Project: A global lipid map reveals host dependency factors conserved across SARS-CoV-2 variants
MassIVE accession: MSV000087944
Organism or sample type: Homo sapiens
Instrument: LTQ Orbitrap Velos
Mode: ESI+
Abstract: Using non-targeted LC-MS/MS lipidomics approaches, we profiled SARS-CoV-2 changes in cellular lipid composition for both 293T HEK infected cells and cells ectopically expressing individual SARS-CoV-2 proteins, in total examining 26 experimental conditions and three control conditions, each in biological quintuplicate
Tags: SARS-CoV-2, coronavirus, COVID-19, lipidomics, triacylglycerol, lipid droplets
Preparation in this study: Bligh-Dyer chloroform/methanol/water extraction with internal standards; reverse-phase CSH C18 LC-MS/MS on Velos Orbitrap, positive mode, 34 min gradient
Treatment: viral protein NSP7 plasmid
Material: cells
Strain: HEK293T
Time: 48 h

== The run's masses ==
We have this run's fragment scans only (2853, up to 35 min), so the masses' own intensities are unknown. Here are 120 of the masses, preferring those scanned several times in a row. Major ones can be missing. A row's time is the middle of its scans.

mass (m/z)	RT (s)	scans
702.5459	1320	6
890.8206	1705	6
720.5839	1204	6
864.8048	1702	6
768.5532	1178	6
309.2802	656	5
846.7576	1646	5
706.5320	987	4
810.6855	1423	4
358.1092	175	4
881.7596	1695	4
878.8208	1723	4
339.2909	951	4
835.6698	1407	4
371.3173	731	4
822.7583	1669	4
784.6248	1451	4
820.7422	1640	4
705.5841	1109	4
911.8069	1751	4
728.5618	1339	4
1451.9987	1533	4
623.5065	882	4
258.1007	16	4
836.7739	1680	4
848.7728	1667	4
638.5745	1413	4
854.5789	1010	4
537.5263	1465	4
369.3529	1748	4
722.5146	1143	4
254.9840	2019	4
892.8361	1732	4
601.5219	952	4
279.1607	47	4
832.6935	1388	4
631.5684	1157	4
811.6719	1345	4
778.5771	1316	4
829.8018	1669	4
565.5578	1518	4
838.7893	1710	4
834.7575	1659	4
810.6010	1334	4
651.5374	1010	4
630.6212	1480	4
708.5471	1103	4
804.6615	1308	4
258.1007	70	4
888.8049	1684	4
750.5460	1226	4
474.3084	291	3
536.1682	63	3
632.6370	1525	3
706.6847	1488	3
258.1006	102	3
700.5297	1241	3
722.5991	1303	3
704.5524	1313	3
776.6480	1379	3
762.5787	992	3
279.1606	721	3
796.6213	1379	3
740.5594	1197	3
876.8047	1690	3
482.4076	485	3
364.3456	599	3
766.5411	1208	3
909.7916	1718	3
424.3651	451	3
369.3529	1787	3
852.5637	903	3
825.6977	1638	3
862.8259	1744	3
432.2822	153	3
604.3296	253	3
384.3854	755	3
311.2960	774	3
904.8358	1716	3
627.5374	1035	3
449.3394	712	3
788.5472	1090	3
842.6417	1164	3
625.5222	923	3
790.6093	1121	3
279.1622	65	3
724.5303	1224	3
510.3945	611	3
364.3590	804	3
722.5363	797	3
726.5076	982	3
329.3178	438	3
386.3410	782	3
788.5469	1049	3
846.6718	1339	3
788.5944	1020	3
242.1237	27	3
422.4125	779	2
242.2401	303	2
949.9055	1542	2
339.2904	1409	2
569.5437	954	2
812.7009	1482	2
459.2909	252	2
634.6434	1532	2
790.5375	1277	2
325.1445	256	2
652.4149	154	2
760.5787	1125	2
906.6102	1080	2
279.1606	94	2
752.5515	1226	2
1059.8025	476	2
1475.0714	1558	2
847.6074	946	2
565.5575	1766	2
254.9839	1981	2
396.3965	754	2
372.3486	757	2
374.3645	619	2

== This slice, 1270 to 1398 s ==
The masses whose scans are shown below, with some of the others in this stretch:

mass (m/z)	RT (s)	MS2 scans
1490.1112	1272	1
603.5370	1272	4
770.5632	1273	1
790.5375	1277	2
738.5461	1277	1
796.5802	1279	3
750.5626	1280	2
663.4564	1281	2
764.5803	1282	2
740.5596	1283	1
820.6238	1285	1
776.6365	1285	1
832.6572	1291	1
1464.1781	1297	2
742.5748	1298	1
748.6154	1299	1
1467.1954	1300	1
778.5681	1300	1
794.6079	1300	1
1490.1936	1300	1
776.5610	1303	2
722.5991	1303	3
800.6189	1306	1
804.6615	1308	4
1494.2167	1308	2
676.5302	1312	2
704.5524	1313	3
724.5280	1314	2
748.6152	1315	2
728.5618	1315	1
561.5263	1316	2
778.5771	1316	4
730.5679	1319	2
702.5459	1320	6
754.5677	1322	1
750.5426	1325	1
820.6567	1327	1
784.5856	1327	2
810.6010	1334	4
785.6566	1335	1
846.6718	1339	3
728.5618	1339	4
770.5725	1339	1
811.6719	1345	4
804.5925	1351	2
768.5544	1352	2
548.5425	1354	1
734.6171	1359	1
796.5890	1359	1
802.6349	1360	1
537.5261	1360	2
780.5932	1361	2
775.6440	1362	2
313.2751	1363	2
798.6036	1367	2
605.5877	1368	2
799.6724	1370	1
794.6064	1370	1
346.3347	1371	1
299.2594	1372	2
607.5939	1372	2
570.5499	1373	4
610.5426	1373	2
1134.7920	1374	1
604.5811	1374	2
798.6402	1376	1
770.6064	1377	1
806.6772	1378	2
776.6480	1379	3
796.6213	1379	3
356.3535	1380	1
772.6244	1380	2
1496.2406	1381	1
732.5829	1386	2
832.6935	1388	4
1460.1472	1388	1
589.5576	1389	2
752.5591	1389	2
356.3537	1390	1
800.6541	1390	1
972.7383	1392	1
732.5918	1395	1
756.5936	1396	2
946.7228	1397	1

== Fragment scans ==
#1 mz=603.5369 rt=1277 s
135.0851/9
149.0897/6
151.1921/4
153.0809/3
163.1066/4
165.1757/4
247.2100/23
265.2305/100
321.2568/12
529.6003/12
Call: Ion formula C39H71O4+; adduct and structure open. A better scan would help confirm this. Some main peaks are unassigned, so the spectrum may be mixed.

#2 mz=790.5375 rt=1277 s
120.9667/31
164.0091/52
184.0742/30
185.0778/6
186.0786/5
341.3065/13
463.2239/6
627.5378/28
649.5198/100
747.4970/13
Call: Best ion formula, uncertain: C43H78NNaO8P+. Class: Glycerophospholipids. A better scan would help confirm this.

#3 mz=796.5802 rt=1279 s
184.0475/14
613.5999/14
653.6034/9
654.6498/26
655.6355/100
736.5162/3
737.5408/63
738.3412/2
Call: Ion formula C45H81NO8P+; adduct and structure open. What was isolated is the M+2 isotope of that ion.

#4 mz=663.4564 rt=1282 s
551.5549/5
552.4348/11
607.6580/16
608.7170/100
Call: Ion formula C42H64O4P+; adduct and structure open. A better scan would help confirm this. Some main peaks are unassigned, so the spectrum may be mixed.

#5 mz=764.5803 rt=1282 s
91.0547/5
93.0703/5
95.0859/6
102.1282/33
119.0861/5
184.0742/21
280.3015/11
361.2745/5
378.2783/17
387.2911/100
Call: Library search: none. No formula scored well. By mass alone: 102.1282 C6H16N+, 95.0859 C7H11+, 93.0703 C7H9+, 91.0547 C7H7+.

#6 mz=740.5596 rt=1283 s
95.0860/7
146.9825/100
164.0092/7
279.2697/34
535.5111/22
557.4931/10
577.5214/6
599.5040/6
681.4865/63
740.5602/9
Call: Likely formula C40H80NO7P ([M+Na]+, ion C40H80NNaO7P+). Class: Glycerophospholipids.

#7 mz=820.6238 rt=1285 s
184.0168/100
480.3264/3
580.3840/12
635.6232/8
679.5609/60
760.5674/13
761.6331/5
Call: Likely the lipid PC O-40:6 (C48H86NO7P, [M+H]+). A better scan would help confirm this.

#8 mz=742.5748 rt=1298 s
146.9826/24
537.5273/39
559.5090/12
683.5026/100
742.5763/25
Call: Likely formula C40H82NO7P ([M+Na]+, ion C40H82NNaO7P+). Class: Glycerophospholipids.

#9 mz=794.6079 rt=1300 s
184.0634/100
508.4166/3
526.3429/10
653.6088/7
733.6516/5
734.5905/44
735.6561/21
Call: Best ion formula, uncertain: C46H85NO7P+. A better scan would help confirm this.

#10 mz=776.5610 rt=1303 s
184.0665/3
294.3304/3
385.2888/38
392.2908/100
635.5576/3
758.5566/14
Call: Best ion formula, uncertain: C45H79NO7P+. A better scan would help confirm this.

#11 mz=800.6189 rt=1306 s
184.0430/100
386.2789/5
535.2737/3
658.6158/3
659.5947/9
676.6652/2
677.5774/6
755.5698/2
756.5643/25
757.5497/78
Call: Best ion formula, uncertain: C45H87NO8P+. A better scan would help confirm this.

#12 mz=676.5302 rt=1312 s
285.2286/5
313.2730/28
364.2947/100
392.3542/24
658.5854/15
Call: Ion formula C37H75NO7P+; adduct and structure open. A better scan would help confirm this.

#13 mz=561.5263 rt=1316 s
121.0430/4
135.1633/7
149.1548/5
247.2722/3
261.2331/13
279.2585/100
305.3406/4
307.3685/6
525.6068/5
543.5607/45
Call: Best ion formula, uncertain: C37H69O3+. A better scan would help confirm this. Some main peaks are unassigned, so the spectrum may be mixed.

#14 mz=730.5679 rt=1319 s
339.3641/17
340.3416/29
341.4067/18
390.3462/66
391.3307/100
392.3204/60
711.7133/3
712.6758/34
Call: Best ion formula, uncertain: C41H79NO7P+. What was isolated is the M+2 isotope of that ion.

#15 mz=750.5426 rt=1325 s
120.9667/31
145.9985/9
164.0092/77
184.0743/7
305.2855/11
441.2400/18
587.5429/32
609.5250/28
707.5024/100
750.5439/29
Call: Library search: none. Ranked ion formulas (unconfirmed): C41H78NNaO7P+, score 0.15. Precursor loses C2H8NO4P to 609.5250.

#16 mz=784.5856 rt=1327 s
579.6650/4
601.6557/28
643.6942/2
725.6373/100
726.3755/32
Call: Best ion formula, uncertain: C42H84NNaO8P+. A better scan would help confirm this. Some main peaks are unassigned, so the spectrum may be mixed.

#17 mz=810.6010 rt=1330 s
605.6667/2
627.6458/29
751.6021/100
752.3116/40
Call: Ion formula C44H86NNaO8P+; adduct and structure open. A better scan would help confirm this.

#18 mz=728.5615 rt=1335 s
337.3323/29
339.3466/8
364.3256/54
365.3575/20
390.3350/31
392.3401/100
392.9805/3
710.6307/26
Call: Best ion formula, uncertain: C41H79NO7P+. A better scan would help confirm this.

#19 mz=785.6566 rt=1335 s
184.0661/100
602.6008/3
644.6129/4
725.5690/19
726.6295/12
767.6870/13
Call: Likely the lipid SM 40:2;O2 (C45H89N2O6P, [M+H]+). A better scan would help confirm this.

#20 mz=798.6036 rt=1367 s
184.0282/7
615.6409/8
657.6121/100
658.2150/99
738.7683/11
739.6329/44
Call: Ion formula C45H85NO8P+; adduct and structure open. A better scan would help confirm this.

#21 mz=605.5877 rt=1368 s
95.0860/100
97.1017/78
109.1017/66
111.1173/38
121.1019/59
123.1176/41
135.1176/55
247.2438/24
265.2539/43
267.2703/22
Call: Likely inorganic or metal-containing ion. A better scan would help confirm this.

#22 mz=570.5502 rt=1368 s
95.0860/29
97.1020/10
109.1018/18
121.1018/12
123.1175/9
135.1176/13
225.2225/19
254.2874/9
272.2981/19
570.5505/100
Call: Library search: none. No formula scored well. By mass alone: 135.1176 C10H15+, 121.1018 C9H13+, 109.1018 C8H13+, 97.1020 C7H13+, 95.0860 C7H11+.

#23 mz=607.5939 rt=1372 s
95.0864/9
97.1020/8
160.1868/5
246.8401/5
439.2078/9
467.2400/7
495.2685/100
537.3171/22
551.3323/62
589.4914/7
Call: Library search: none. No formula scored well. By mass alone: 97.1020 C7H13+, 95.0864 C7H11+.

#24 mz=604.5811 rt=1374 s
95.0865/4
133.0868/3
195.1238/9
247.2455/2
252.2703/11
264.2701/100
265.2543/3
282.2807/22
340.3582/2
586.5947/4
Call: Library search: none. Ranked ion formulas (unconfirmed): C41H75NNa+, score 0.29; C38H74N3O2+, score 0.15.

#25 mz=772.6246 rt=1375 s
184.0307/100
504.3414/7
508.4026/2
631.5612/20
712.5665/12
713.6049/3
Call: Best ion formula, uncertain: C44H87NO7P+. A better scan would help confirm this.

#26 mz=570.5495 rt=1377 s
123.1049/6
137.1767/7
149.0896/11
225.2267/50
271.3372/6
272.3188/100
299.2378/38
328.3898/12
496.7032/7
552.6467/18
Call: Best ion formula, uncertain: C35H72NO4+. A better scan would help confirm this. Some main peaks are unassigned, so the spectrum may be mixed.

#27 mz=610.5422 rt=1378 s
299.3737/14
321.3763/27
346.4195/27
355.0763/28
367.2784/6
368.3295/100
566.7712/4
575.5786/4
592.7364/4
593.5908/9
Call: Ion formula C37H72NO5+; adduct and structure open. A better scan would help confirm this.

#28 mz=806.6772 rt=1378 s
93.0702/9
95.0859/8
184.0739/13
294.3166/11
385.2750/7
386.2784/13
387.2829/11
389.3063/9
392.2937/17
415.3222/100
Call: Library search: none. No formula scored well. By mass alone: 95.0859 C7H11+, 93.0702 C7H9+.

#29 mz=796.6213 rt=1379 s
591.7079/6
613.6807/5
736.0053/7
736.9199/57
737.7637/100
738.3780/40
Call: Best ion formula, uncertain: C44H88NNaO7P+. A better scan would help confirm this. Some main peaks are unassigned, so the spectrum may be mixed.

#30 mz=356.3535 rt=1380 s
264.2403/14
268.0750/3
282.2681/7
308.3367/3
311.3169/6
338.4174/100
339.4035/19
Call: Ion formula C22H46NO2+; adduct and structure open. Some main peaks are unassigned, so the spectrum may be mixed.

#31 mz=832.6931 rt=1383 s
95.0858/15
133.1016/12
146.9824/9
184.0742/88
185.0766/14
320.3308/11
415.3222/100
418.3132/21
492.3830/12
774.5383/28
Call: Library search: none. No formula scored well. By mass alone: 133.1016 C10H13+, 95.0858 C7H11+.

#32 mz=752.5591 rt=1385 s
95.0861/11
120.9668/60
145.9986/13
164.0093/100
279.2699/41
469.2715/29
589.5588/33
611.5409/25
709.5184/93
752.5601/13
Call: Best ion formula, uncertain: C41H80NNaO7P+. Class: Glycerophospholipids. A better scan would help confirm this.

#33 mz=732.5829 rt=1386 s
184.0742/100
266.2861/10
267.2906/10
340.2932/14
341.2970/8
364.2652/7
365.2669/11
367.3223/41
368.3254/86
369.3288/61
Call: Best ion formula, uncertain: C41H81NO7P+. What was isolated is the M+2 isotope of that ion.

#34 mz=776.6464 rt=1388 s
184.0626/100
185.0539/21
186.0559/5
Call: Best ion formula, uncertain: C44H89NO7P+. What was isolated is the M+2 isotope of that ion.

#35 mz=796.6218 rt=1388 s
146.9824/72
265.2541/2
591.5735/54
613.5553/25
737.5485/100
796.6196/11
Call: Best ion formula, uncertain: C44H88NNaO7P+. Class: Glycerophospholipids.

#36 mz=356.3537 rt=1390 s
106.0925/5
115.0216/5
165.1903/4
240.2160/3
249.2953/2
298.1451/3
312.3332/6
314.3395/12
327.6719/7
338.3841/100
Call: Ion formula C22H46NO2+; adduct and structure open. Some main peaks are unassigned, so the spectrum may be mixed.

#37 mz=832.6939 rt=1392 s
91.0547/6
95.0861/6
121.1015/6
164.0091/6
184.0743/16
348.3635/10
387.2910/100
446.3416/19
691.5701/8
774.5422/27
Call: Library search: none. No formula scored well. By mass alone: 121.1015 C9H13+, 95.0861 C7H11+, 91.0547 C7H7+.

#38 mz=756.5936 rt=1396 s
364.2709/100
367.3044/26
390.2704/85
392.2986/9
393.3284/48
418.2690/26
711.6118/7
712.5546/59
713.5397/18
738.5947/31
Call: Ion formula C43H83NO7P+; adduct and structure open. A better scan would help confirm this.

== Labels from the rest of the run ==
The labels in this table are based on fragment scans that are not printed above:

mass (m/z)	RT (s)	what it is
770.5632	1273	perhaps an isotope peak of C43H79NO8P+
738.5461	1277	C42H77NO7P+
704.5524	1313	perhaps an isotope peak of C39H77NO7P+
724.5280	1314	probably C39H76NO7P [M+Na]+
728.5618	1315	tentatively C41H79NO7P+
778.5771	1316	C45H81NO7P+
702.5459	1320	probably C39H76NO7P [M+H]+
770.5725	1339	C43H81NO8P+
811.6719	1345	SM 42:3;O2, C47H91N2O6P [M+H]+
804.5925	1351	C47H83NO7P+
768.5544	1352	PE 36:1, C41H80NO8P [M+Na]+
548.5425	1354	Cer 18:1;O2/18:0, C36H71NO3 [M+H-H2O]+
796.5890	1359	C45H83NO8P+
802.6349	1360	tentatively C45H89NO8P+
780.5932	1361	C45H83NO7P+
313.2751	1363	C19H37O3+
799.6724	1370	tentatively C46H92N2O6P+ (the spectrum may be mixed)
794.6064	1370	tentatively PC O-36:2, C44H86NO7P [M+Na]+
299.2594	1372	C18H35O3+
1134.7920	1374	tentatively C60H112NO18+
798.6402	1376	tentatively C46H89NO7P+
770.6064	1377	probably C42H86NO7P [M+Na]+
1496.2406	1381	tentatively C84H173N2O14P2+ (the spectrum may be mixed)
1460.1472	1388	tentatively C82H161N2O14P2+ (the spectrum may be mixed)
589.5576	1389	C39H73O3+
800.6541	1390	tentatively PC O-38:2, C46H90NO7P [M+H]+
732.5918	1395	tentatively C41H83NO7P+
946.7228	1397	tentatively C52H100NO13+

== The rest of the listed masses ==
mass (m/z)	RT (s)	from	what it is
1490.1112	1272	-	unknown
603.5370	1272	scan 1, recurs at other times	probably C39H71O4+ (the spectrum may be mixed) (perhaps background, or a peak's tail)
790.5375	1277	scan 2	tentatively C43H78NNaO8P+
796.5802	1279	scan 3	perhaps an isotope peak of C45H81NO8P+
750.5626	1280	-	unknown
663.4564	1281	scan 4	probably C42H64O4P+ (the spectrum may be mixed)
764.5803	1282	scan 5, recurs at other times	unknown (perhaps background, or a peak's tail)
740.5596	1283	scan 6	probably C40H80NO7P [M+Na]+
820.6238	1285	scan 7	likely PC O-40:6, C48H86NO7P [M+H]+
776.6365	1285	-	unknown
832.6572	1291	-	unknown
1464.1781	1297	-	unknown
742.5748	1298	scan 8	probably C40H82NO7P [M+Na]+
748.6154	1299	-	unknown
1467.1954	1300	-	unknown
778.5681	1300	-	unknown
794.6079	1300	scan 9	tentatively C46H85NO7P+
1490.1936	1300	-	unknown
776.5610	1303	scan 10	tentatively C45H79NO7P+
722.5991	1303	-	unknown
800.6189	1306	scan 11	tentatively C45H87NO8P+
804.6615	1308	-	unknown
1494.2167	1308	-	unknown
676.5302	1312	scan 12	probably C37H75NO7P+
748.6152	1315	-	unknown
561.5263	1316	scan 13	tentatively C37H69O3+ (the spectrum may be mixed)
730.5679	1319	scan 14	perhaps an isotope peak of C41H79NO7P+
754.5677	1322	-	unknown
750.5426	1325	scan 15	unknown
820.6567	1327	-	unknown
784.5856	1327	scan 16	tentatively C42H84NNaO8P+ (the spectrum may be mixed)
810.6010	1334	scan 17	probably C44H86NNaO8P+
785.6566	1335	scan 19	likely SM 40:2;O2, C45H89N2O6P [M+H]+
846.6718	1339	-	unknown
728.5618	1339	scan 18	tentatively C41H79NO7P+
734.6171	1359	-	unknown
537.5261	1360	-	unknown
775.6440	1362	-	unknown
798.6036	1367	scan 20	probably C45H85NO8P+
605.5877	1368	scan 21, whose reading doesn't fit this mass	unknown
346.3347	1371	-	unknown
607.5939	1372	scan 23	unknown
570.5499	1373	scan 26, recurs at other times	tentatively C35H72NO4+ (the spectrum may be mixed) (perhaps background, or a peak's tail)
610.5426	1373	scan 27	probably C37H72NO5+
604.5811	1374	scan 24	unknown
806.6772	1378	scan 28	unknown
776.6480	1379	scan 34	perhaps an isotope peak of C44H89NO7P+
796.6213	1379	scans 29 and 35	tentatively C44H88NNaO7P+ (the spectrum may be mixed)
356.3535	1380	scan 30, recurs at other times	probably C22H46NO2+ (the spectrum may be mixed) (perhaps background, or a peak's tail)
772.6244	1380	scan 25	tentatively C44H87NO7P+
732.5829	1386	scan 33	perhaps an isotope peak of C41H81NO7P+
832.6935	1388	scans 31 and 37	unknown
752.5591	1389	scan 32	tentatively C41H80NNaO7P+
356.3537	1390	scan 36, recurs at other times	probably C22H46NO2+ (the spectrum may be mixed) (perhaps background, or a peak's tail)
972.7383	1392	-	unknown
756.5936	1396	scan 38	probably C43H83NO7P+